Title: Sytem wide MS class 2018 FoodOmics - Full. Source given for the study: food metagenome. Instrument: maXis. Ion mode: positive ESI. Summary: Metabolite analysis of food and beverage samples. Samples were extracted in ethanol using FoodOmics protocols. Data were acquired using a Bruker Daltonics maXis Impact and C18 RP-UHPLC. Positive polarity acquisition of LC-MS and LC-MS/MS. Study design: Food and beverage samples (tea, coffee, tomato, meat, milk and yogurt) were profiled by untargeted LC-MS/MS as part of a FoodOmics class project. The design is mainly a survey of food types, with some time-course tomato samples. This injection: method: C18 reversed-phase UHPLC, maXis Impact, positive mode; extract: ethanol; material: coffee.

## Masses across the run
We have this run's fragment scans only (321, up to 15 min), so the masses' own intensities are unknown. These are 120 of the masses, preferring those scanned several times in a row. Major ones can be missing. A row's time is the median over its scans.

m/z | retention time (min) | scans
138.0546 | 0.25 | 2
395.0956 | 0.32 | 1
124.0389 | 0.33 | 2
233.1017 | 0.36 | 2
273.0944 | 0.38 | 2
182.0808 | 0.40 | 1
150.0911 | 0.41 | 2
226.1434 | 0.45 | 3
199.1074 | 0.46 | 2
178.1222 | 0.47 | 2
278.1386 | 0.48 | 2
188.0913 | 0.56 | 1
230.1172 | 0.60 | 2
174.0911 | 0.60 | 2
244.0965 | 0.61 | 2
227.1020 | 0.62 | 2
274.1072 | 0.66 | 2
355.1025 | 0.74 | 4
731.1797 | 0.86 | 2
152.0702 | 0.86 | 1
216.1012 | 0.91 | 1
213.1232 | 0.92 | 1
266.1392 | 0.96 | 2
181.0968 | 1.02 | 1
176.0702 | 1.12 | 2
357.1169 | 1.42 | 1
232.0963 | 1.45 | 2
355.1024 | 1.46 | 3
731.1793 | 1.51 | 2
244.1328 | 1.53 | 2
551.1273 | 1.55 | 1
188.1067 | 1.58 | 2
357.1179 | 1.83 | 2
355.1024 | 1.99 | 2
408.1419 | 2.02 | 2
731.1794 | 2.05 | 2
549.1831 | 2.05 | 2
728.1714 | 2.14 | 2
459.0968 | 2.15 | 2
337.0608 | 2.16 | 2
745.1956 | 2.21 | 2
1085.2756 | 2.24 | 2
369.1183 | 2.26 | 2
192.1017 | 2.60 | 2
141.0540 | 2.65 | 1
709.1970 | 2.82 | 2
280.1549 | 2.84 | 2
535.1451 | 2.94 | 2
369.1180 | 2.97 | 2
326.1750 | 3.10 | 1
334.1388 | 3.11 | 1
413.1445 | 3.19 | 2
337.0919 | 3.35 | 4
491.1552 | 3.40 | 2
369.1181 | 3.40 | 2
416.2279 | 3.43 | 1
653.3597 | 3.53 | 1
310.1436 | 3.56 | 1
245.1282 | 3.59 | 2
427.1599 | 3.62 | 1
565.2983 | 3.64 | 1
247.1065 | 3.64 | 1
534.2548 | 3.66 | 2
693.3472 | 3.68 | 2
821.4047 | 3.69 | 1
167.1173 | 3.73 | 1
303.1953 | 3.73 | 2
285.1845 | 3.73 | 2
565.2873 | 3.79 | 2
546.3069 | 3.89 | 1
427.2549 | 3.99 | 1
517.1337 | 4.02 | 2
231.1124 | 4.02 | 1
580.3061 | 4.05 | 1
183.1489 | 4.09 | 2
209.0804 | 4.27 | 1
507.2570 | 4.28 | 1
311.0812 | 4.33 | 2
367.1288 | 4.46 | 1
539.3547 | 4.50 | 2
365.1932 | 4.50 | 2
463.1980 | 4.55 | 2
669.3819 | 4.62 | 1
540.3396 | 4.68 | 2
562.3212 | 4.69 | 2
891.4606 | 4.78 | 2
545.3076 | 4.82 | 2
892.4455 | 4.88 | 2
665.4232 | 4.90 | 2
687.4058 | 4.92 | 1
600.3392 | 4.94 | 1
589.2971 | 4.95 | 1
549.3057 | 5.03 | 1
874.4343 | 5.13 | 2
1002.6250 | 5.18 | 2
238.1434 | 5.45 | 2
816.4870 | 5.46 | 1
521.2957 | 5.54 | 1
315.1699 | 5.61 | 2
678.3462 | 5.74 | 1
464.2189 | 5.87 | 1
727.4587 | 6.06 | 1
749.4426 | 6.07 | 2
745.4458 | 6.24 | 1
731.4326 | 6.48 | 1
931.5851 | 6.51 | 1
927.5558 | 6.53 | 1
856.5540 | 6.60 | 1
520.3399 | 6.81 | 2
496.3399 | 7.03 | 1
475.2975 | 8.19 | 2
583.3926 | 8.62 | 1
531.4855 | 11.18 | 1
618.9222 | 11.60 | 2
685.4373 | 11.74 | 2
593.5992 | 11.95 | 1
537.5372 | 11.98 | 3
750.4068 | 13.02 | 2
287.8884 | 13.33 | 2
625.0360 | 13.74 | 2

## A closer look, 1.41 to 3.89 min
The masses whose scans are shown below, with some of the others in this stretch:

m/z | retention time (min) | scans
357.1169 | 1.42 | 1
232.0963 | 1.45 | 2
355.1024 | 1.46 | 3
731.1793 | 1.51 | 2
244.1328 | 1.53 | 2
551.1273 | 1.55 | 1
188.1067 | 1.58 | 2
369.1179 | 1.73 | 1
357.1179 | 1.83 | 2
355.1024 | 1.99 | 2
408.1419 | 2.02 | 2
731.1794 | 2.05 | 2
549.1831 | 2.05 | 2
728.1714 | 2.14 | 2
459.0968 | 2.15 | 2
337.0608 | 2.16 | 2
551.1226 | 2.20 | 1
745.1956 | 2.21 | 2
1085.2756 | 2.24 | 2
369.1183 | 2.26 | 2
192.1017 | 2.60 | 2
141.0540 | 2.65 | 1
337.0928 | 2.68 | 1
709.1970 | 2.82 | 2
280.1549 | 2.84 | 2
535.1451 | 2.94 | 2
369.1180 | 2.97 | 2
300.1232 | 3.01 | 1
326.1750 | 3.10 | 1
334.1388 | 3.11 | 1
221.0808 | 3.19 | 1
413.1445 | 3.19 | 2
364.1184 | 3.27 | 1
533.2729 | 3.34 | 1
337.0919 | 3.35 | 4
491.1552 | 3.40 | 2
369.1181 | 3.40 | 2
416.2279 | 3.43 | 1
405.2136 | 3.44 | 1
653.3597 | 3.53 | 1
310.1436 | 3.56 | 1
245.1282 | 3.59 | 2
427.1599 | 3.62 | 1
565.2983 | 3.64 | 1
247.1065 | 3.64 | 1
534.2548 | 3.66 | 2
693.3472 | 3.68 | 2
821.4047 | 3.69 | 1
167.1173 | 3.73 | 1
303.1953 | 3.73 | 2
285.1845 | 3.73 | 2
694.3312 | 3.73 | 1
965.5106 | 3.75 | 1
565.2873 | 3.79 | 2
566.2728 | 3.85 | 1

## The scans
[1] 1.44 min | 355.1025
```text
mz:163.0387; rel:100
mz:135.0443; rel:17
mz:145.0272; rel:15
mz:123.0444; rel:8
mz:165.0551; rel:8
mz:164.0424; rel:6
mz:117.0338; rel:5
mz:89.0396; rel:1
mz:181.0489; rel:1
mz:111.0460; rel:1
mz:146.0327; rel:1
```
Neutral formula C16H18O9 ([M+H]+); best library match Chlorogenic Acid, SMILES O=C(C=Cc1ccc(O)c(O)c1)OC1CC(O)(C(=O)O)CC(O)C1O. Alternative with the same formula: Cryptochlorogenic acid (O=C(C=Cc1ccc(O)c(O)c1)OC1C(O)CC(O)(C(=O)O)CC1O). (Organic oxygen compounds / Organooxygen compounds)

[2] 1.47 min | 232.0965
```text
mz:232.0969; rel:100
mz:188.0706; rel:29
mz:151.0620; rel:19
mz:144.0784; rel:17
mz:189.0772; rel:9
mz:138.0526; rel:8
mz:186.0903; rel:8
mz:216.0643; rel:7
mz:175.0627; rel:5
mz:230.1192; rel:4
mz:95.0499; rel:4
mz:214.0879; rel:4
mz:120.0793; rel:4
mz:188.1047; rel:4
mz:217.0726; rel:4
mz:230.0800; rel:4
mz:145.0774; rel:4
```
Ion formula C13H14NO3+; adduct and structure open.

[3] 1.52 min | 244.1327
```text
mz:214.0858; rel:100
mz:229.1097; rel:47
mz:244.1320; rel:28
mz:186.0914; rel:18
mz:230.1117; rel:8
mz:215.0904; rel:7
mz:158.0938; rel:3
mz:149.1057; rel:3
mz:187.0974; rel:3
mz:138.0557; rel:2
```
Ion C15H18NO2+, likely [M+H]+ of C15H17NO2; structure open.
Possible structures for C15H17NO2 [M+H]+ (probability):
0.13 5,8-dimethoxy-1,2,3,4-tetrahydroacridine, COc1ccc(OC)c2nc3c(cc12)CCCC3
0.87 something else

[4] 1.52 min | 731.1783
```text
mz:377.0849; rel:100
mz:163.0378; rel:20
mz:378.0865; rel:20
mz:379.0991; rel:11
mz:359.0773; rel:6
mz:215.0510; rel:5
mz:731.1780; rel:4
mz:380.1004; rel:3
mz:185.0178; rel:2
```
Appears at about the same time as scan 1, and the two masses fit one molecule, C16H18O9, as [M+H]+ there and [2M+Na]+ here. That would make the ion C32H36NaO18+.

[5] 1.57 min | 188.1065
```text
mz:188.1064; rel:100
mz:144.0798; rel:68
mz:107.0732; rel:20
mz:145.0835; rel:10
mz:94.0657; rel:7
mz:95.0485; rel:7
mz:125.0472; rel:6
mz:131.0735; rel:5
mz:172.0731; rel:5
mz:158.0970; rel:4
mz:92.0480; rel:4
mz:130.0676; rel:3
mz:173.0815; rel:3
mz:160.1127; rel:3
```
Peaks explained: 144.0798 C10H10N+, 95.0485 C6H7O+, 94.0657 C6H8N+. Ion formula C12H14NO+; adduct and structure open. Likely class: Pyridines and derivatives.

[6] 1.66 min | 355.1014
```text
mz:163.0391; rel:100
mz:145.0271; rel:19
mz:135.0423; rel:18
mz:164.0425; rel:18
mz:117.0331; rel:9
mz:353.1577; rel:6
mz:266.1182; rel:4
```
Fragment formulas: 163.0391 C9H7O3+, 145.0271 C9H5O2+, 117.0331 C8H5O+. Chlorogenic Acid, C16H18O9, [M+H]+, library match (level 2). SMILES O=C(C=Cc1ccc(O)c(O)c1)OC1CC(O)(C(=O)O)CC(O)C1O The spectrum does not separate it from Cryptochlorogenic acid (O=C(C=Cc1ccc(O)c(O)c1)OC1C(O)CC(O)(C(=O)O)CC1O). Class: Organic oxygen compounds / Organooxygen compounds.

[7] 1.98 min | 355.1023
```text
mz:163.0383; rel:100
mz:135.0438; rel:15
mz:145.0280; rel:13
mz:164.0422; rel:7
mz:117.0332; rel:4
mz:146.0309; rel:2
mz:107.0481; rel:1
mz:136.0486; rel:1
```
Characteristic ions: 163.0383 caffeoyl acylium. Putatively Chlorogenic Acid (C16H18O9, [M+H]+): O=C(C=Cc1ccc(O)c(O)c1)OC1CC(O)(C(=O)O)CC(O)C1O Ambiguous: Cryptochlorogenic acid (O=C(C=Cc1ccc(O)c(O)c1)OC1C(O)CC(O)(C(=O)O)CC1O) fits too. Class: Organooxygen compounds.

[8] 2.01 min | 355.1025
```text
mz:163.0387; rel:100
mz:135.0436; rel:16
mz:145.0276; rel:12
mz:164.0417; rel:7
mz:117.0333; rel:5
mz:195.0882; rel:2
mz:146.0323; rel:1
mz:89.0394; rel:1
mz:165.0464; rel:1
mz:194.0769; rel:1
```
C16H18O9, seen as [M+H]+. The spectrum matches Chlorogenic Acid, C1C(O)C(O)C(OC(=O)C=Cc2ccc(O)c(O)c2)CC1(O)C(=O)O (MSI level 2). Alternative with the same formula: Cryptochlorogenic acid (O=C(C=Cc1ccc(O)c(O)c1)OC1C(O)CC(O)(C(=O)O)CC1O).

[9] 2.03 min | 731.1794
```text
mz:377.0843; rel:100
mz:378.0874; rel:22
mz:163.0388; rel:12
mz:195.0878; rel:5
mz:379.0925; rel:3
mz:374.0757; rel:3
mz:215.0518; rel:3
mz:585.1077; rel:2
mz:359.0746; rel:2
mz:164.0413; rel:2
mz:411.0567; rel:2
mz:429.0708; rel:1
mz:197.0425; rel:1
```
Elutes with scan 7, and together they fit one molecule, C16H18O9, as [M+H]+ there and [2M+Na]+ here. That would make the ion C32H36NaO18+.

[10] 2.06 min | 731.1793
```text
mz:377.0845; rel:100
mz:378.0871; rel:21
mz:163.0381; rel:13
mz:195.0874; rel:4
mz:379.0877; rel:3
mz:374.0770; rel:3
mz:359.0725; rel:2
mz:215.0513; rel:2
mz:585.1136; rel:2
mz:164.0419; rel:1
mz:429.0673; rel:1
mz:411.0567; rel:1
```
Comes out with scan 7, and the two masses fit one molecule, C16H18O9, as [M+H]+ there and [2M+Na]+ here. That would make the ion C32H36NaO18+.

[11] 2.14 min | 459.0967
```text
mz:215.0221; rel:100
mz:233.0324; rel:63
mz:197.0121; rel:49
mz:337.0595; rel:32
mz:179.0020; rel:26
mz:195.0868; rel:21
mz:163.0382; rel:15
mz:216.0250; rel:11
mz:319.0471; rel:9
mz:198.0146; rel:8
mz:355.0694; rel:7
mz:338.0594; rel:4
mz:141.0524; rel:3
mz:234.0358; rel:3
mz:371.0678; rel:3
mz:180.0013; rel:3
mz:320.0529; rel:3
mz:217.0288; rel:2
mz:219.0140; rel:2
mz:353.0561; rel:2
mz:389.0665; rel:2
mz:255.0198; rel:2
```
Candidate ion formulas, none certain: C20H19N4O7S+, score 0.21. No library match.

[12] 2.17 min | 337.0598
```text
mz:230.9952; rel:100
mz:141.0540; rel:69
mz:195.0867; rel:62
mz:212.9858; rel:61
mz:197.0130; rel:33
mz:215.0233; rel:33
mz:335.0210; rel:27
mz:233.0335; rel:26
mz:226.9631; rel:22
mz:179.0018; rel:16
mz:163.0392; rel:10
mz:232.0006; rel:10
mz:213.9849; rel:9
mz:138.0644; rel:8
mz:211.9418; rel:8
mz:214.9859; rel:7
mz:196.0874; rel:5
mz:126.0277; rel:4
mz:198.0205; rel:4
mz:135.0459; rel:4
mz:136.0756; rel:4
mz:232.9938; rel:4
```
Candidate ion formulas, none certain: C13H13N4O5S+, score 0.55. The first would be C13H12N4O5S as [M+H]+. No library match.

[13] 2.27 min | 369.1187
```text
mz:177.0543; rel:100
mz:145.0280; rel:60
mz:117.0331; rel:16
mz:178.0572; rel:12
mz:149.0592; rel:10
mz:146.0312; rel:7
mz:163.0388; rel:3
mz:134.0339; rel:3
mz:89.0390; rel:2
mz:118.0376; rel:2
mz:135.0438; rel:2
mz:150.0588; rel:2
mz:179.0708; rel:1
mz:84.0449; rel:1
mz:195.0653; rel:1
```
Characteristic ions: 177.0543 feruloyl acylium. [M+H]+ of 3-O-Feruloylquinic acid (C17H20O9); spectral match. C(=O)(C=Cc1ccc(O)c(OC)c1)OC1CC(O)(C(=O)O)CC(O)C1O Alternative with the same formula: 4-Feruloylquinic acid (COc1cc(C=CC(=O)OC2C(O)CC(O)(C(=O)O)CC2O)ccc1O).

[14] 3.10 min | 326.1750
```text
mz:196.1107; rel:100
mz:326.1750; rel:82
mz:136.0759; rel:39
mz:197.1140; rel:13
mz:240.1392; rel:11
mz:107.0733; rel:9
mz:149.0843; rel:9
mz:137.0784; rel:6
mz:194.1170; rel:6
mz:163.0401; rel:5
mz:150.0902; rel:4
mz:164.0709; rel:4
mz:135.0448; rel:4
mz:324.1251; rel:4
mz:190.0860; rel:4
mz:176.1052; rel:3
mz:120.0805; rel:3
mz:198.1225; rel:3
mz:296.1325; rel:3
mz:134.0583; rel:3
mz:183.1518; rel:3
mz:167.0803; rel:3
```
Candidate ion formulas, none certain: C20H24NO3+, score 0.93. Under C20H24NO3+: fragment formulas: 196.1107 C14H14N+, 194.1170 C11H16NO2+, 164.0709 C9H10NO2+, 136.0759 C8H10NO+. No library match.

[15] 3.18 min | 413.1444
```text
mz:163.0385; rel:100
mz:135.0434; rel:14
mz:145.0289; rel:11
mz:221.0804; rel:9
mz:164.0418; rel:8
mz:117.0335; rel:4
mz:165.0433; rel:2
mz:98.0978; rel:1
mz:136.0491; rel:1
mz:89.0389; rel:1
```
Ion C19H25O10+, likely [M+H]+ of C19H24O10; structure open.

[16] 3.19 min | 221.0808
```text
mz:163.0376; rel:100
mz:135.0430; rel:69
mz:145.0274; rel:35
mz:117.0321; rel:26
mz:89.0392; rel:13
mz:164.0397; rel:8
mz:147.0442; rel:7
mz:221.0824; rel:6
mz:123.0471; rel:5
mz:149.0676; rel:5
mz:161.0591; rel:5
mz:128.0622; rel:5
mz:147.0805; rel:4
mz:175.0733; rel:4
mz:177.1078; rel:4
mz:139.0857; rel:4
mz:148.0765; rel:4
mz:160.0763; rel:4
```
Neutral losses: C5H8O4 to 89.0392. Best ion formula, uncertain: C12H13O4+. The call may need more than this one scan.

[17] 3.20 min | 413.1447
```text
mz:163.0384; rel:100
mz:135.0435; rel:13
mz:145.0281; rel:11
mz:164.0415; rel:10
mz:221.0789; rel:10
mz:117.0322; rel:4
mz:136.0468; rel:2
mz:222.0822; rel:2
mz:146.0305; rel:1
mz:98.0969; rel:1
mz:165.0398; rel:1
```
Peaks explained: 163.0384 C9H7O3+, 145.0281 C9H5O2+, 135.0435 C8H7O2+. Ion C19H25O10+, likely [M+H]+ of C19H24O10; structure open.

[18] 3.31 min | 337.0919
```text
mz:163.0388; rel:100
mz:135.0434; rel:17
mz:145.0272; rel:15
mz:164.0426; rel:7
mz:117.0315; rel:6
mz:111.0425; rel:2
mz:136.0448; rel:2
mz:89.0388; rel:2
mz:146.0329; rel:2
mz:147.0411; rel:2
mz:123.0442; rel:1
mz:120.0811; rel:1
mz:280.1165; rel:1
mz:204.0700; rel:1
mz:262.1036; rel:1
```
Fragments: 163.0388 C9H7O3+, 135.0434 C8H7O2+. Ion C16H17O8+, likely [M+H]+ of C16H16O8; structure open. Likely class: Cinnamic acids and derivatives.
Possible structures for C16H16O8 [M+H]+ (probability):
0.14 Dactylifric acid, O=C(C=Cc1ccc(O)c(O)c1)OC1C=C(C(=O)O)CC(O)C1O
0.09 3-Caffeoylquinic acid lactone, O=C(C=Cc1ccc(O)c(O)c1)OC1CC2(O)CC(OC2=O)C1O
0.07 4-o-caffeoylshikimic acid, O=C(C=Cc1ccc(O)c(O)c1)OC1C(O)C=C(C(=O)O)CC1O
0.05 O=C(C=Cc1ccc(O)c(O)c1)OC12CC(O)C(O)C(C1)OC2=O
0.65 something else

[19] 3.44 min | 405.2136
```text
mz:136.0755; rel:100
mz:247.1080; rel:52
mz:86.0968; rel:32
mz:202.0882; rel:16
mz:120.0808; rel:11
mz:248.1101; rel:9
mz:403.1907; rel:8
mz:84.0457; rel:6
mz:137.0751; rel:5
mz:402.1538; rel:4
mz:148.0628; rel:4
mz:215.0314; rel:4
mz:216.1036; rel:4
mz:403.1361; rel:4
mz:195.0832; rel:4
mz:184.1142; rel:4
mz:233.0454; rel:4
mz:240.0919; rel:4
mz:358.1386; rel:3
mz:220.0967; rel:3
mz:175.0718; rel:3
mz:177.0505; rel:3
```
Assigned product ions: 247.1080 C13H15N2O3+, 136.0755 C8H10NO+, 120.0808 C8H10N+, 86.0968 C5H12N+. Ion C20H29N4O5+, likely [M+H]+ of C20H28N4O5; structure open.

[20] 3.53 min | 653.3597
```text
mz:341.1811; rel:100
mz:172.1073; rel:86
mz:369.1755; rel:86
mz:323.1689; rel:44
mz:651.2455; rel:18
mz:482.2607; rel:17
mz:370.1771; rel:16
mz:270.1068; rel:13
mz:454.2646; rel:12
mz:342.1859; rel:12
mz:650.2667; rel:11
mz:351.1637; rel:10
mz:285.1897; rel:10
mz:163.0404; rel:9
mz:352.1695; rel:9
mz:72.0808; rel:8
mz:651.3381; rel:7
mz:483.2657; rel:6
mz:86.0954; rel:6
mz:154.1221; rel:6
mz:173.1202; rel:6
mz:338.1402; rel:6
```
Fragments with one fitting formula: 172.1073 C7H14N3O2+, 86.0954 C5H12N+, 72.0808 C4H10N+. No confident formula. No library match.

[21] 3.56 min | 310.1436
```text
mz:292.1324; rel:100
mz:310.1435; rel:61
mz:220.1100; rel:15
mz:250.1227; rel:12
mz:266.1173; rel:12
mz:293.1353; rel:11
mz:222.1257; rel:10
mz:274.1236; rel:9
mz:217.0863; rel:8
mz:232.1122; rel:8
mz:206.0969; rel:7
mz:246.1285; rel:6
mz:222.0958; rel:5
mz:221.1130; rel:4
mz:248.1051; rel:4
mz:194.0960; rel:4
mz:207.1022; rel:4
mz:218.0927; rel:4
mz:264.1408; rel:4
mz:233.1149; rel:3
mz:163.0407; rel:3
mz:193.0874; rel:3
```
C19H20NO3+ fits the precursor's mass; [M+H]+ of C19H19NO3. Structure not assigned.

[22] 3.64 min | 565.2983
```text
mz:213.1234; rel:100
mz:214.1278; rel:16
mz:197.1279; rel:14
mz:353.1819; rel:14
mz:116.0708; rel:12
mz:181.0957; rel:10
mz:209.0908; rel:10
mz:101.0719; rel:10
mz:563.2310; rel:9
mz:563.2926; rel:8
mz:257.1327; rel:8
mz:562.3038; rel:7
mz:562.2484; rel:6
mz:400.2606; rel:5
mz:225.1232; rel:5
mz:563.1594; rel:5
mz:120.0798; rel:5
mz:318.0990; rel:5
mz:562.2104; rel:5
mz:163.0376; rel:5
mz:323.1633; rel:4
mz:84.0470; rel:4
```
Ion C26H41N6O8+, likely [M+H]+ of C26H40N6O8; structure open. Likely class: Polypeptides.
Possible structures for C26H40N6O8 [M+H]+ (probability):
0.06 CCC(C)C(NC(=O)C1CCC(=O)N1)C(=O)NC(CCC(N)=O)C(=O)N1CCCC1C(=O)N1CCCC1C(=O)O (in silico)
0.04 CC(C)CC(NC(=O)C1CCC(=O)N1)C(=O)NC(CCC(N)=O)C(=O)N1CCCC1C(=O)N1CCCC1C(=O)O (in silico)
0.90 something else

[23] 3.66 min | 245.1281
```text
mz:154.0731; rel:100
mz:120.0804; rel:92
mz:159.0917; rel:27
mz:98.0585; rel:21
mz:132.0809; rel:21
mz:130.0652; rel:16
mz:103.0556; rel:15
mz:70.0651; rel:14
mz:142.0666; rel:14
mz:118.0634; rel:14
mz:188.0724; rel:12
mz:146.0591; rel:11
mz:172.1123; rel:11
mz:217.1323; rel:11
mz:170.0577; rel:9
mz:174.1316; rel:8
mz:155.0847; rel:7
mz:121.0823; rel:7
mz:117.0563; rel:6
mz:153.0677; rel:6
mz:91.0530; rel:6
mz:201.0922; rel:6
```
Assigned product ions: 159.0917 C10H11N2+, 120.0804 C8H10N+. Ion formula C14H17N2O2+; adduct and structure open.

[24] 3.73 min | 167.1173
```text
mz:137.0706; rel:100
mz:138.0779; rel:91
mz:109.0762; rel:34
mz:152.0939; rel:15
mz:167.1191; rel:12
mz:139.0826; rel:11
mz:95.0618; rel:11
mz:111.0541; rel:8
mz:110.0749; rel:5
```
Ion C9H15N2O+, likely [M+H]+ of C9H14N2O; structure open. Likely class: Diazines.
Possible structures for C9H14N2O [M+H]+ (probability):
0.49 CCC(C)c1nccnc1OC
0.51 something else

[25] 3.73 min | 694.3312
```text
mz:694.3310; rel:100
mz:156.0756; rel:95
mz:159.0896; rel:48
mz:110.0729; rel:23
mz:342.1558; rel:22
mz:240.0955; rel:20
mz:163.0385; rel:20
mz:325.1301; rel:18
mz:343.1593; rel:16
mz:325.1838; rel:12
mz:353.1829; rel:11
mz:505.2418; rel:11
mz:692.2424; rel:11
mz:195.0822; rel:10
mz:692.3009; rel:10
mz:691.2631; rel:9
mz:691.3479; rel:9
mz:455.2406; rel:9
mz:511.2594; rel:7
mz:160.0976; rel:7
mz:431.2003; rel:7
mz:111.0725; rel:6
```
Ion C33H44N9O8+, likely [M+H]+ of C33H43N9O8; structure open. Likely class: Polypeptides.
Possible structures for C33H43N9O8 [M+H]+ (probability):
0.11 CCC(C)C(NC(=O)C(CCC(N)=O)NC(=O)C1CCC(=O)N1)C(=O)NC(Cc1c[nH]c2ccccc12)C(=O)NC(Cc1cnc[nH]1)C(=O)O (in silico)
0.04 CC(C)CC(NC(=O)C(CCC(N)=O)NC(=O)C1CCC(=O)N1)C(=O)NC(Cc1c[nH]c2ccccc12)C(=O)NC(Cc1cnc[nH]1)C(=O)O (in silico)
0.85 something else

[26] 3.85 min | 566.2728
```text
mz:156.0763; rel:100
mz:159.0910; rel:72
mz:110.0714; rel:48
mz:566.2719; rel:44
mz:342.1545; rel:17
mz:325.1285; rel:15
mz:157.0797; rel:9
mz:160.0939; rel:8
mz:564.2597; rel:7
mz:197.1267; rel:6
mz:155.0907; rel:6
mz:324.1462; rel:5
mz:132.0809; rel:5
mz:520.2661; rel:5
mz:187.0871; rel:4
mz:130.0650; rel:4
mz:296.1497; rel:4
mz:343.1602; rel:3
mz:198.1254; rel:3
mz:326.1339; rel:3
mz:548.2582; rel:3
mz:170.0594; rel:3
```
Ion C28H36N7O6+, likely [M+H]+ of C28H35N7O6; structure open. Likely class: Polypeptides.
Possible structures for C28H35N7O6 [M+H]+ (probability):
0.16 CCC(C)C(NC(=O)C1CCC(=O)N1)C(=O)NC(Cc1c[nH]c2ccccc12)C(=O)NC(Cc1cnc[nH]1)C(=O)O (in silico)
0.06 CC(C)CC(NC(=O)C1CCC(=O)N1)C(=O)NC(Cc1c[nH]c2ccccc12)C(=O)NC(Cc1cnc[nH]1)C(=O)O (in silico)
0.78 something else

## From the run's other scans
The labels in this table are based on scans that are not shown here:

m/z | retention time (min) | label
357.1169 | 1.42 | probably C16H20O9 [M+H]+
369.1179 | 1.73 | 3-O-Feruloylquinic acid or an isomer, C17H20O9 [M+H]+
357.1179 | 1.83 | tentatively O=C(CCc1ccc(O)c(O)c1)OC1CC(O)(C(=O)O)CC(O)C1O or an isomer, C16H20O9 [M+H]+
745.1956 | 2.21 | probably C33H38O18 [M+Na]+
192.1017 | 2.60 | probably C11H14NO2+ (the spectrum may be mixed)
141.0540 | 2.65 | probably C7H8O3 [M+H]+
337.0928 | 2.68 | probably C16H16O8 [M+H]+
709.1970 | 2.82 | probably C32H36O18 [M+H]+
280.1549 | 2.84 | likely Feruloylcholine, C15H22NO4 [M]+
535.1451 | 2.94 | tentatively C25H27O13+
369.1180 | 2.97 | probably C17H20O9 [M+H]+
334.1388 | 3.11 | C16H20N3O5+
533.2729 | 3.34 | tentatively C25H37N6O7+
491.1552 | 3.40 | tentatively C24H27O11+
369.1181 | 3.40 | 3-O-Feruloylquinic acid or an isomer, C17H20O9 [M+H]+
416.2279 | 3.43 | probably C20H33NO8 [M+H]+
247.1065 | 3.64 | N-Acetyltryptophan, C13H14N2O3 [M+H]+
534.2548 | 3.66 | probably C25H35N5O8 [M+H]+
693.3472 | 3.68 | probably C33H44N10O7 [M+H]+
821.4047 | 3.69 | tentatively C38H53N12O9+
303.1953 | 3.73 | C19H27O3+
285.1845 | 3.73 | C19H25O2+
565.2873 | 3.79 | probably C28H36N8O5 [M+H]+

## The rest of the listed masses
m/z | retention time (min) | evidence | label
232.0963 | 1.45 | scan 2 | C13H14NO3+
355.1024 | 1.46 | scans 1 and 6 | putatively Chlorogenic Acid or an isomer, C16H18O9 [M+H]+
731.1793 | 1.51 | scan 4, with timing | probably [2M+Na]+ of the molecule that gives 355.1024 (putatively Chlorogenic Acid or an isomer)
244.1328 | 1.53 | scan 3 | probably C15H17NO2 [M+H]+
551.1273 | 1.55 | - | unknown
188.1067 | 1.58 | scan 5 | C12H14NO+
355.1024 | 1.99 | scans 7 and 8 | putatively Chlorogenic Acid or an isomer, C16H18O9 [M+H]+
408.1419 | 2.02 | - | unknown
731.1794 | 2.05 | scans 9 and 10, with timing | probably [2M+Na]+ of the molecule that gives 355.1024 (putatively Chlorogenic Acid or an isomer)
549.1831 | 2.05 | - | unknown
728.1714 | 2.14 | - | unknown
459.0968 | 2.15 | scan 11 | unknown
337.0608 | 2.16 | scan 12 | unknown
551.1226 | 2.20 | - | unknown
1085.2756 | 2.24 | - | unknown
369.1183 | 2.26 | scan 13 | putatively 3-O-Feruloylquinic acid or an isomer, C17H20O9 [M+H]+
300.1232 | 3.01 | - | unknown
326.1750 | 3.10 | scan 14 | unknown
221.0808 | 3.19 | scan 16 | tentatively C12H13O4+
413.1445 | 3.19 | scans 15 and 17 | probably C19H24O10 [M+H]+
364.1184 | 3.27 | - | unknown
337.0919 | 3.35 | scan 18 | probably C16H16O8 [M+H]+
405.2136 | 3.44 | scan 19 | probably C20H28N4O5 [M+H]+
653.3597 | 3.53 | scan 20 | unknown
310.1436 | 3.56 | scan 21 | probably C19H19NO3 [M+H]+
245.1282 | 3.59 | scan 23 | C14H17N2O2+
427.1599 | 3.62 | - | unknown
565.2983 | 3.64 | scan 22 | probably C26H40N6O8 [M+H]+
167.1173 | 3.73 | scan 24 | probably C9H14N2O [M+H]+
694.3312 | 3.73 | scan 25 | probably C33H43N9O8 [M+H]+
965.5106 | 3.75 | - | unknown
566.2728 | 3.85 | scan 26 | probably C28H35N7O6 [M+H]+

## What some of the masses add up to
- At 1.46 min, 2 masses probably come from one molecule, putatively Chlorogenic Acid or an isomer (C16H18O9): 355.1024 [M+H]+ and 731.1793 [2M+Na]+.
- At 1.99 min, 2 masses probably come from one molecule, putatively Chlorogenic Acid or an isomer (C16H18O9): 355.1024 [M+H]+ and 731.1794 [2M+Na]+.